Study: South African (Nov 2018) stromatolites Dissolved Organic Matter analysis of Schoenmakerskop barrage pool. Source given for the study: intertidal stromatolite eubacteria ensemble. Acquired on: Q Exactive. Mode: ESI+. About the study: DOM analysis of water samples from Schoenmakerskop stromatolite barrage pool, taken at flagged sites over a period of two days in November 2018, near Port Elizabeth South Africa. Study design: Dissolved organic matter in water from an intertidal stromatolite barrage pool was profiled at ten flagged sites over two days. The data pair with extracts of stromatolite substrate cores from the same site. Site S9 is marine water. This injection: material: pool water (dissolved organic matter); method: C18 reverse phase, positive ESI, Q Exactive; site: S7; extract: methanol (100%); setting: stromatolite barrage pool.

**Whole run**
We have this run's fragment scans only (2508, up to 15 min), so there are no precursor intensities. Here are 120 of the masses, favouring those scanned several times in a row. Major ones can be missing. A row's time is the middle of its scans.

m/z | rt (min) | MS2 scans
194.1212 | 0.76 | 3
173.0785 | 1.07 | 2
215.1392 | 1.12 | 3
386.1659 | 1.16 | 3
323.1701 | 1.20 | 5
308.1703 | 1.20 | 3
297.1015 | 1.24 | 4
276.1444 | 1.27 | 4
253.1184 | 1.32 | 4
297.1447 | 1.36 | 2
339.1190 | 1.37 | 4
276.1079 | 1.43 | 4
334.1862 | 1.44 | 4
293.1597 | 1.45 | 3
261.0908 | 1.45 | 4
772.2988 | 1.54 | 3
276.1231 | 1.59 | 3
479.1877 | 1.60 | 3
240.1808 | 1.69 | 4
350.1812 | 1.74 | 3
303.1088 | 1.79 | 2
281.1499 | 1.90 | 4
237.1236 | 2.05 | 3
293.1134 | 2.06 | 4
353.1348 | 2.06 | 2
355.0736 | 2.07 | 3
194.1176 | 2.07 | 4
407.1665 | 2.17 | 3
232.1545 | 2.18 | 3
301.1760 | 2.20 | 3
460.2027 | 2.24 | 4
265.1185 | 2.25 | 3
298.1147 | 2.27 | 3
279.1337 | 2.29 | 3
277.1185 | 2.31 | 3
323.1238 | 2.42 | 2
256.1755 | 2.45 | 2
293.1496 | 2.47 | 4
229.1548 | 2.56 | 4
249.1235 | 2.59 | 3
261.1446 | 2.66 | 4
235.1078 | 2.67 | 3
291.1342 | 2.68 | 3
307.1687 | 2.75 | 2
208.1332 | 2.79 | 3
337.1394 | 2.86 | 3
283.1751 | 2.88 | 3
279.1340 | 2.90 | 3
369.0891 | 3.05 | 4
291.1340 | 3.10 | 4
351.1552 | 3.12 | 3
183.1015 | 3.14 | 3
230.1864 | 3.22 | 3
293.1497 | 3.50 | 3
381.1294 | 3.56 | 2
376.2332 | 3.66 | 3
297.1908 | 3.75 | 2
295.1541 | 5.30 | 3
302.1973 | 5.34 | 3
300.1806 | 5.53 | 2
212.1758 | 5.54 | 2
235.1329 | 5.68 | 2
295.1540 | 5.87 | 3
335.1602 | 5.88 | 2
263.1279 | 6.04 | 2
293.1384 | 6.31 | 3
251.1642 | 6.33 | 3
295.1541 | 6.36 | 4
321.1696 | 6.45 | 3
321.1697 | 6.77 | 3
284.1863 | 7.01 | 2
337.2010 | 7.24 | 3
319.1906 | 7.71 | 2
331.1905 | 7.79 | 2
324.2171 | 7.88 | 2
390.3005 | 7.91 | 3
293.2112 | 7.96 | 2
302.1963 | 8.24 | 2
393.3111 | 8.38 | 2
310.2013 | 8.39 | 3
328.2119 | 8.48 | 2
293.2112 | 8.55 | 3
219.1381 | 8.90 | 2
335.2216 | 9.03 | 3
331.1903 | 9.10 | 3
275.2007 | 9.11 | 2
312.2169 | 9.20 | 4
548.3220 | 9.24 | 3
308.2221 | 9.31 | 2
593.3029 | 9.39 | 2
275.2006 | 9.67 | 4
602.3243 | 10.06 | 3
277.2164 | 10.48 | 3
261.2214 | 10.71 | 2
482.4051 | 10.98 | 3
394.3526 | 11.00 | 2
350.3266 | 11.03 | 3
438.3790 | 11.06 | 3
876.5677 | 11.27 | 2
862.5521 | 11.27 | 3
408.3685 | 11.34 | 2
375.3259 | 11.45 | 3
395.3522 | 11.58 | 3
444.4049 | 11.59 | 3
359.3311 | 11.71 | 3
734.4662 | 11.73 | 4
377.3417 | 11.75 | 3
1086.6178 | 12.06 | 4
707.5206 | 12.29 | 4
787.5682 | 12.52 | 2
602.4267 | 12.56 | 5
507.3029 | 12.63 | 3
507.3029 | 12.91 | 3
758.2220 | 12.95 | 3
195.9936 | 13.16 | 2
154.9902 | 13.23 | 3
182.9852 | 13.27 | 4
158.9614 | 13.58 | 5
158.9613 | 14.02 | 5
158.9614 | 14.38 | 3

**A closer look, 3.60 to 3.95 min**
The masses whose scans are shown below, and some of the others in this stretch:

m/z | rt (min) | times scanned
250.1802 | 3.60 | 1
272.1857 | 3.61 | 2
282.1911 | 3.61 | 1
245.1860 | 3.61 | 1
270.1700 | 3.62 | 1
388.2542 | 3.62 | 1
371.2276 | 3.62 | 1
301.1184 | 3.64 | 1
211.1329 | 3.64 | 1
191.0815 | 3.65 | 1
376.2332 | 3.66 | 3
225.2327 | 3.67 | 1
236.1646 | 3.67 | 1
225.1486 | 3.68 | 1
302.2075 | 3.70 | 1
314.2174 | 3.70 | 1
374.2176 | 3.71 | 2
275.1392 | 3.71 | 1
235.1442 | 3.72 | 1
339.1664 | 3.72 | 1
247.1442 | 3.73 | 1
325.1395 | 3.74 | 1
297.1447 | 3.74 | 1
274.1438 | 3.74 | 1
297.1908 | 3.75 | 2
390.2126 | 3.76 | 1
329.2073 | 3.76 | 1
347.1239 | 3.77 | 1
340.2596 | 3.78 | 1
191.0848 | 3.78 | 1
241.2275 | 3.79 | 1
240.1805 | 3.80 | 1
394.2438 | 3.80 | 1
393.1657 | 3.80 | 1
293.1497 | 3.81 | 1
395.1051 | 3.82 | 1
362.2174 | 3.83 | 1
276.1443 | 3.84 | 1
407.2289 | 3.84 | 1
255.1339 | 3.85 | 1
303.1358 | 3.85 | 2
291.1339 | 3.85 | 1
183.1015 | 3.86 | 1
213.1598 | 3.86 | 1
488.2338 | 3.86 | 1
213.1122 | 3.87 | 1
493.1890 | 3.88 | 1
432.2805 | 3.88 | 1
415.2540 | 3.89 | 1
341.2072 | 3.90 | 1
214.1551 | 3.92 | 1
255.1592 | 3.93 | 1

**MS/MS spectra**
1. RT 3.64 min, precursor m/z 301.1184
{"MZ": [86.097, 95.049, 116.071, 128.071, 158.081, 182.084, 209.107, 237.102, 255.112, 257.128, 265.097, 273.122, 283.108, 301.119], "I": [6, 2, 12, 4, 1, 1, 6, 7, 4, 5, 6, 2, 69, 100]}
C16H17N2O4+; most likely C16H16N2O4 as [M+H]+. No structure assigned. (p = 0.85).
Candidates for C16H16N2O4 [M+H]+, with the chance of each:
O=C(O)CCc1ccnc(-c2cc(CCC(=O)O)ccn2)c1: 6%
Nc1ccc(-c2ccc(N)c(CC(=O)O)c2)cc1CC(=O)O: 4%
none of these: 90%

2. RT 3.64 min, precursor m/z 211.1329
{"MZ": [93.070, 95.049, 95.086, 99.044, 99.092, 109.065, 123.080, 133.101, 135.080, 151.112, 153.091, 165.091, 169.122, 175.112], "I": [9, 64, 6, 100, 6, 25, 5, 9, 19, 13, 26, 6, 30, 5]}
Ion formula C12H19O3+; adduct and structure open. (p = 1.00)

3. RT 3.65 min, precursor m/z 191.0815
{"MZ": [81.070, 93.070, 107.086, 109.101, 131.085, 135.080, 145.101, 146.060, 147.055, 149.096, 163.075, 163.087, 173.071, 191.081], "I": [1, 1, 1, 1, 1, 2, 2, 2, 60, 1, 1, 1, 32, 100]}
C10H11N2O2+; most likely C10H10N2O2 as [M+H]+. No structure assigned. (p = 0.90).
Candidates for C10H10N2O2 [M+H]+, with the chance of each:
3-(2-Hydroxyethyl)quinazolin-4(3H)-one, O=c1c2ccccc2ncn1CCO: 10%
2-[(1S)-1-hydroxyethyl]-1H-quinazolin-4-one, CC(O)c1nc(O)c2ccccc2n1: 5%
none of these: 85%

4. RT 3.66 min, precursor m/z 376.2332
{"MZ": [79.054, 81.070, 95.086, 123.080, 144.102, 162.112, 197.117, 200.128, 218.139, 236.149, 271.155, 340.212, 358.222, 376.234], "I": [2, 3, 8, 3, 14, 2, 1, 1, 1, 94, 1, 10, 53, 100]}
Neutral losses: H2O to 358.222, 2 H2O to 340.212. A weak lead: LDGTS 8:1;O, C18H33NO7, [M+H]+. (p = 0.66)

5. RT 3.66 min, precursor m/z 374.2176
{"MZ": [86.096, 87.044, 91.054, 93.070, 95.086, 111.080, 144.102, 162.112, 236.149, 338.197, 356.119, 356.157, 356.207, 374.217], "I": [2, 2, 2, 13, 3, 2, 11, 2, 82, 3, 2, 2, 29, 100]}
Neutral losses: H2O to 356.207. A weak lead: LDGTS 8:2;O, C18H31NO7, [M+H]+. (p = 0.53)

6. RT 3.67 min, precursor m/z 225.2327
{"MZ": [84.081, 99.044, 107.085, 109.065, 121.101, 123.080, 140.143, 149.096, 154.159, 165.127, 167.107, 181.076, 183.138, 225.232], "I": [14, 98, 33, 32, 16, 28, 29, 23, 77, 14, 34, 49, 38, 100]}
Ion formula C14H29N2+; adduct and structure open. This scan alone may not settle the call.

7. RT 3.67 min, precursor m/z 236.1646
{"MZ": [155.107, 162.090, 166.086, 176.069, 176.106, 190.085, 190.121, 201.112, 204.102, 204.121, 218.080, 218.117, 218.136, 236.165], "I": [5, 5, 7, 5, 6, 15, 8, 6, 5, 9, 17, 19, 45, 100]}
Best ion formula, uncertain: C14H22NO2+.

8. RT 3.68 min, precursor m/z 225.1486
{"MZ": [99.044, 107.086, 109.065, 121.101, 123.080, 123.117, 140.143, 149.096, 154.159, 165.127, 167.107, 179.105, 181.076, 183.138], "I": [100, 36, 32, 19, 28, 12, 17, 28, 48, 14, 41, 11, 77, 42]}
Neutral losses: C2H2O to 183.138, C2H6O to 179.105, C2H4O2 to 165.127. C13H21O3+; most likely C13H20O3 as [M+H]+. No structure assigned. (p = 0.76)

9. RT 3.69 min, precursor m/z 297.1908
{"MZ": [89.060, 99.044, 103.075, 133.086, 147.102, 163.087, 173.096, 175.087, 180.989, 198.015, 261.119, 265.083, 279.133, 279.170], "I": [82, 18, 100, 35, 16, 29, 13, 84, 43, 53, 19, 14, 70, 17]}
Fragments with one fitting formula: 147.102 C7H15O3+, 103.075 C5H11O2+, 89.060 C4H9O2+. No confident formula. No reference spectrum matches.

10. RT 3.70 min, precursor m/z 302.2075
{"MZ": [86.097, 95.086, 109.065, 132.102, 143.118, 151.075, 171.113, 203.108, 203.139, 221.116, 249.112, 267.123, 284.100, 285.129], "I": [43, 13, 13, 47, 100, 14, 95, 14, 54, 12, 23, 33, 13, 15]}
Fragments with one fitting formula: 171.113 C8H15N2O2+, 143.118 C7H15N2O+, 132.102 C6H14NO2+, 95.086 C7H11+, 86.097 C5H12N+. Ranked ion formulas (unconfirmed): C14H28N3O4+, score 0.25. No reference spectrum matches.

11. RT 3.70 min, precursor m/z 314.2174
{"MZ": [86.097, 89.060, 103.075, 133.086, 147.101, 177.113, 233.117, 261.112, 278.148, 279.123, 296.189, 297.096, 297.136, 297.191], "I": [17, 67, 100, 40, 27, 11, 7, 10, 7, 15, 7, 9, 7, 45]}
C13H32NO7+; most likely C13H28O7 as [M+NH4]+. No structure assigned. (p = 0.95).
Candidates for C13H28O7 [M+NH4]+, with the chance of each:
hexaethylene glycol monomethyl ether, COCCOCCOCCOCCOCCOCCO: 46%
none of these: 54%

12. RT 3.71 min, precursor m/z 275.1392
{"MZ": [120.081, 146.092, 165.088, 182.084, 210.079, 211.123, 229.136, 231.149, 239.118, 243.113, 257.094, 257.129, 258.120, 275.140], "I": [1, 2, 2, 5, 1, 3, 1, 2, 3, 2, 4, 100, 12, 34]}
Ion formula C15H19N2O3+; adduct and structure open. (p = 0.97)

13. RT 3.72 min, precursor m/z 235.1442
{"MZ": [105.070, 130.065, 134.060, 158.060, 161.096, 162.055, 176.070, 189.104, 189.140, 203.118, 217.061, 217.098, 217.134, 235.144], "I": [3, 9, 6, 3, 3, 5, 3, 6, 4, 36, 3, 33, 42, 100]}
Ion formula C13H19N2O2+; adduct and structure open. (p = 0.98)

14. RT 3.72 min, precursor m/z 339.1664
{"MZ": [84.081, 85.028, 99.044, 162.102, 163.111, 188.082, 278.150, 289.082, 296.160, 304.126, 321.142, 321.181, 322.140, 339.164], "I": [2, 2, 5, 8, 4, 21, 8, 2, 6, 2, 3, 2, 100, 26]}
C15H23N4O5+; most likely C15H22N4O5 as [M+H]+. No structure assigned. (p = 0.71).
Candidates for C15H22N4O5 [M+H]+, with the chance of each:
Cc1cc2nc(NC(N)=O)n(CC(O)C(O)C(O)CO)c2cc1C (in silico): 14%
none of these: 86%

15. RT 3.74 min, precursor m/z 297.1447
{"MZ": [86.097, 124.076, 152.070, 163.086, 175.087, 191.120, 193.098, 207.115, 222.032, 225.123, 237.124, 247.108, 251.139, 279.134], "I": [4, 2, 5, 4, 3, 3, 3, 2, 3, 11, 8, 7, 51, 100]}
C14H21N2O5+; most likely C14H20N2O5 as [M+H]+. No structure assigned. (p = 0.86)

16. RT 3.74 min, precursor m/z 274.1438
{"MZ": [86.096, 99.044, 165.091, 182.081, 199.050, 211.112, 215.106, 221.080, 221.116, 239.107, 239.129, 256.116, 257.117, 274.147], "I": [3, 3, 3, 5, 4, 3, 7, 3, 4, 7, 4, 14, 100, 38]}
Ion formula C16H20NO3+; adduct and structure open. (p = 1.00)

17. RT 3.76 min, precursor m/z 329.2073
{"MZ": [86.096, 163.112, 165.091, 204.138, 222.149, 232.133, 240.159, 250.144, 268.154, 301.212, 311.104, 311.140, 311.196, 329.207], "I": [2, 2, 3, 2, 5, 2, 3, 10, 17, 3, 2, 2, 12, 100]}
Best ion formula, uncertain: C16H29N2O5+. (p = 0.63)

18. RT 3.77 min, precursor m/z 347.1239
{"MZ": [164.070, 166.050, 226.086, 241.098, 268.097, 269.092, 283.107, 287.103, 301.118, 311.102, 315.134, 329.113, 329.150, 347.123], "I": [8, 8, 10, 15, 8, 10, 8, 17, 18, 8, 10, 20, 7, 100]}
Ion formula C17H19N2O6+; adduct and structure open. (p = 0.99)

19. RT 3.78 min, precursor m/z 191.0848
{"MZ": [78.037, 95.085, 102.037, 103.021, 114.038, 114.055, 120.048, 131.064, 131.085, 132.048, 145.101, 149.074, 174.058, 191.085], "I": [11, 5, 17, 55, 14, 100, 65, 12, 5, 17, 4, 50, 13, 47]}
Ion formula C7H15N2O2S+; adduct and structure open. (p = 1.00) Likely class: Carboxylic acids and derivatives.

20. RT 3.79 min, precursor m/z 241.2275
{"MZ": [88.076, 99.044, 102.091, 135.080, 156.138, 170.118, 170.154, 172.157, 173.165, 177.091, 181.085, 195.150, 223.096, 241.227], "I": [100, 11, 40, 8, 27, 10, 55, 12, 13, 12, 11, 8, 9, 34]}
Neutral losses: C5H8 to 173.165. Fragments with one fitting formula: 173.165 C9H21N2O+, 170.154 C10H20NO+, 156.138 C9H18NO+, 102.091 C5H12NO+, 88.076 C4H10NO+. Ranked ion formulas (unconfirmed): C14H29N2O+, score 0.50. The first would be C14H28N2O as [M+H]+. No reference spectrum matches.

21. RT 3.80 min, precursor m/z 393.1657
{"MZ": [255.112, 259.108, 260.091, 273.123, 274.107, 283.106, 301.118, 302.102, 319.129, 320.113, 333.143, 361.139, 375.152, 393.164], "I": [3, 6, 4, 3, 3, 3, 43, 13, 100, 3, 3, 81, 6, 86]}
Best ion formula, uncertain: C19H25N2O7+. (p = 0.79)

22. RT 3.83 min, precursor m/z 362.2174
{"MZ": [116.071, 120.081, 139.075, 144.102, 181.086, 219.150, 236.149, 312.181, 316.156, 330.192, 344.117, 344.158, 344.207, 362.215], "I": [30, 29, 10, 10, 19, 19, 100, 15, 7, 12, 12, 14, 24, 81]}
Formula only (level 4): ion C17H32NO7+; adduct uncertain.

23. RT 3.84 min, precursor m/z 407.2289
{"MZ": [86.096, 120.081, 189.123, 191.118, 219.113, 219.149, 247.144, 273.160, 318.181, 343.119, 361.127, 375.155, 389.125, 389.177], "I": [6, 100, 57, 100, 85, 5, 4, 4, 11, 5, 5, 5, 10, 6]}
C20H31N4O5+; most likely C20H30N4O5 as [M+H]+. No structure assigned. (p = 0.93). Likely class: Polypeptides.
Candidates for C20H30N4O5 [M+H]+, with the chance of each:
CCC(C)C(NC(=O)CNC(=O)C(Cc1ccccc1)NC(=O)C(C)N)C(=O)O (in silico): 10%
CC(C)CC(NC(=O)CNC(=O)C(Cc1ccccc1)NC(=O)C(C)N)C(=O)O (in silico): 3%
none of these: 87%

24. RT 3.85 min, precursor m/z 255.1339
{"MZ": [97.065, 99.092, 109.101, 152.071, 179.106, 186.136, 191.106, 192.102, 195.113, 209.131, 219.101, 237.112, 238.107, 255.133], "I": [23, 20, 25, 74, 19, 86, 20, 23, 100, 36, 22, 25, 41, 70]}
Ion formula C12H19N2O4+; adduct and structure open. (p = 0.99).
Candidates for C12H18N2O4 [M+H]+, with the chance of each:
NCCCNC(Cc1ccc(O)c(O)c1)C(=O)O (in silico): 12%
none of these: 88%

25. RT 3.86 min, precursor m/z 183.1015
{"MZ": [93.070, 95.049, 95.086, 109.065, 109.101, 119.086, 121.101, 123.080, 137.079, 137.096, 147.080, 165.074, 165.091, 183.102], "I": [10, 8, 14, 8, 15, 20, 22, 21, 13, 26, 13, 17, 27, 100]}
Ion formula C10H15O3+; adduct and structure open. (p = 1.00)

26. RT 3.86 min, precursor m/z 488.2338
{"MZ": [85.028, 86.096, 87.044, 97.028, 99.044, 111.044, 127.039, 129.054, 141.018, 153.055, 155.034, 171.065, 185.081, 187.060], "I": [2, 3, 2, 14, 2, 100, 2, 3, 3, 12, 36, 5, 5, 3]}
Best ion formula, uncertain: C19H38NO13+. (p = 0.73)

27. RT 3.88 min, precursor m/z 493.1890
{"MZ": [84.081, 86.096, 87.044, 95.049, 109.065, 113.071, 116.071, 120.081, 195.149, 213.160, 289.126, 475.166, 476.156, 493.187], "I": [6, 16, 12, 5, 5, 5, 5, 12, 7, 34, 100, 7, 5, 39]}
Fragments with one fitting formula: 120.081 C8H10N+, 116.071 C5H10NO2+, 87.044 C4H7O2+, 86.096 C5H12N+, 84.081 C5H10N+. No confident formula. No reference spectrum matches.

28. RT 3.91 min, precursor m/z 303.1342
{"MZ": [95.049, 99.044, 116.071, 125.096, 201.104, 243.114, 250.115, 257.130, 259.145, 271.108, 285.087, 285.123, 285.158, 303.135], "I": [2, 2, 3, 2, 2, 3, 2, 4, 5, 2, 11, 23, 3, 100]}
Ion formula C16H19N2O4+; adduct and structure open. (p = 0.98)

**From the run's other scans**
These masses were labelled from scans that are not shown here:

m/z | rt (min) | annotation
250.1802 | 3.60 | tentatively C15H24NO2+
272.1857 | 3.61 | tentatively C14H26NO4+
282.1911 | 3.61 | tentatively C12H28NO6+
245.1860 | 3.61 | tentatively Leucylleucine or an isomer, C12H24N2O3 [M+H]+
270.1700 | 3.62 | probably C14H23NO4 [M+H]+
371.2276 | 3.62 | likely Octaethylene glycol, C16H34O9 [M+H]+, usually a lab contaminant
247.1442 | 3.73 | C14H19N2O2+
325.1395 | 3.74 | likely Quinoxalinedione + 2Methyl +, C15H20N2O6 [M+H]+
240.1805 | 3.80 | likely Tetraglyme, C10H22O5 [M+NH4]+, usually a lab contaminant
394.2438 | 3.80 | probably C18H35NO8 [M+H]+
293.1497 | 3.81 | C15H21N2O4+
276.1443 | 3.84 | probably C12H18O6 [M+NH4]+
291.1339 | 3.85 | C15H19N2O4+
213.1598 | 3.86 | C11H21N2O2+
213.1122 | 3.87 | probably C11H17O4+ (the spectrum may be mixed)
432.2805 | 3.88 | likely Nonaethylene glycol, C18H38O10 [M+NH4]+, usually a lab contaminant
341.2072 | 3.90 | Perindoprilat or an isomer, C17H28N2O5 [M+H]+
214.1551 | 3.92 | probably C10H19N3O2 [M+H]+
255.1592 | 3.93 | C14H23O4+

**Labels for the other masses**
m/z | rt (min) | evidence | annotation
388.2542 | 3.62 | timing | probably [M+NH4]+ of the molecule that gives 371.2276 (likely Octaethylene glycol), usually a lab contaminant
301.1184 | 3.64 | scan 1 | probably C16H16N2O4 [M+H]+
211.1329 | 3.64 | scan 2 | C12H19O3+
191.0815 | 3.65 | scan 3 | probably C10H10N2O2 [M+H]+
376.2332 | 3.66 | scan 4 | tentatively LDGTS 8:1;O, C18H33NO7 [M+H]+
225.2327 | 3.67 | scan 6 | probably C14H29N2+
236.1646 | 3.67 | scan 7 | tentatively C14H22NO2+
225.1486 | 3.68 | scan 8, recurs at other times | probably C13H20O3 [M+H]+ (perhaps background, or a peak's tail)
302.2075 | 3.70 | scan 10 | unlabelled
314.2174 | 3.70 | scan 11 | probably C13H28O7 [M+NH4]+, in a PEG-type series, so probably a contaminant
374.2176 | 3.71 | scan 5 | tentatively LDGTS 8:2;O, C18H31NO7 [M+H]+
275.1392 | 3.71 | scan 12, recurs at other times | C15H19N2O3+ (perhaps background, or a peak's tail)
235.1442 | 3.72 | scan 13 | C13H19N2O2+
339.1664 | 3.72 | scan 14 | probably C15H22N4O5 [M+H]+
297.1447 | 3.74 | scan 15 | probably C14H20N2O5 [M+H]+
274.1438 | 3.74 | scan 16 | C16H20NO3+
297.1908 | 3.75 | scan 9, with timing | probably [M+H]+ of the molecule that gives 314.2174 (C13H28O7), in a PEG-type series, so probably a contaminant
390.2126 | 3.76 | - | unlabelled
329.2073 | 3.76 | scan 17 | tentatively C16H29N2O5+
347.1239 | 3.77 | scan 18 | C17H19N2O6+
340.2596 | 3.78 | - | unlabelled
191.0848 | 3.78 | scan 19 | C7H15N2O2S+
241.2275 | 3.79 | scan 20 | unlabelled
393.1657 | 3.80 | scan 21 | tentatively C19H25N2O7+
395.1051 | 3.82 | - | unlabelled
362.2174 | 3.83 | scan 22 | C17H32NO7+
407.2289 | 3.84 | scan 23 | probably C20H30N4O5 [M+H]+
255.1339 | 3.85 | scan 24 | C12H19N2O4+
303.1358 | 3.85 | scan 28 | C16H19N2O4+
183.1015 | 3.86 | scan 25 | C10H15O3+
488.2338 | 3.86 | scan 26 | tentatively C19H38NO13+
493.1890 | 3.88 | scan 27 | unlabelled
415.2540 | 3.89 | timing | probably [M+H]+ of the molecule that gives 432.2805 (likely Nonaethylene glycol), usually a lab contaminant

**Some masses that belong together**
- At 3.62 min, 2 masses probably come from one molecule, likely Octaethylene glycol (C16H34O9), usually a lab contaminant: 371.2276 [M+H]+ and 388.2542 [M+NH4]+.
- At 3.70 min, 2 masses probably come from one molecule, C13H28O7, in a PEG-type series, so probably a contaminant: 314.2174 [M+NH4]+ and 297.1908 [M+H]+.
- At 3.88 min, 2 masses probably come from one molecule, likely Nonaethylene glycol (C18H38O10), usually a lab contaminant: 432.2805 [M+NH4]+ and 415.2540 [M+H]+.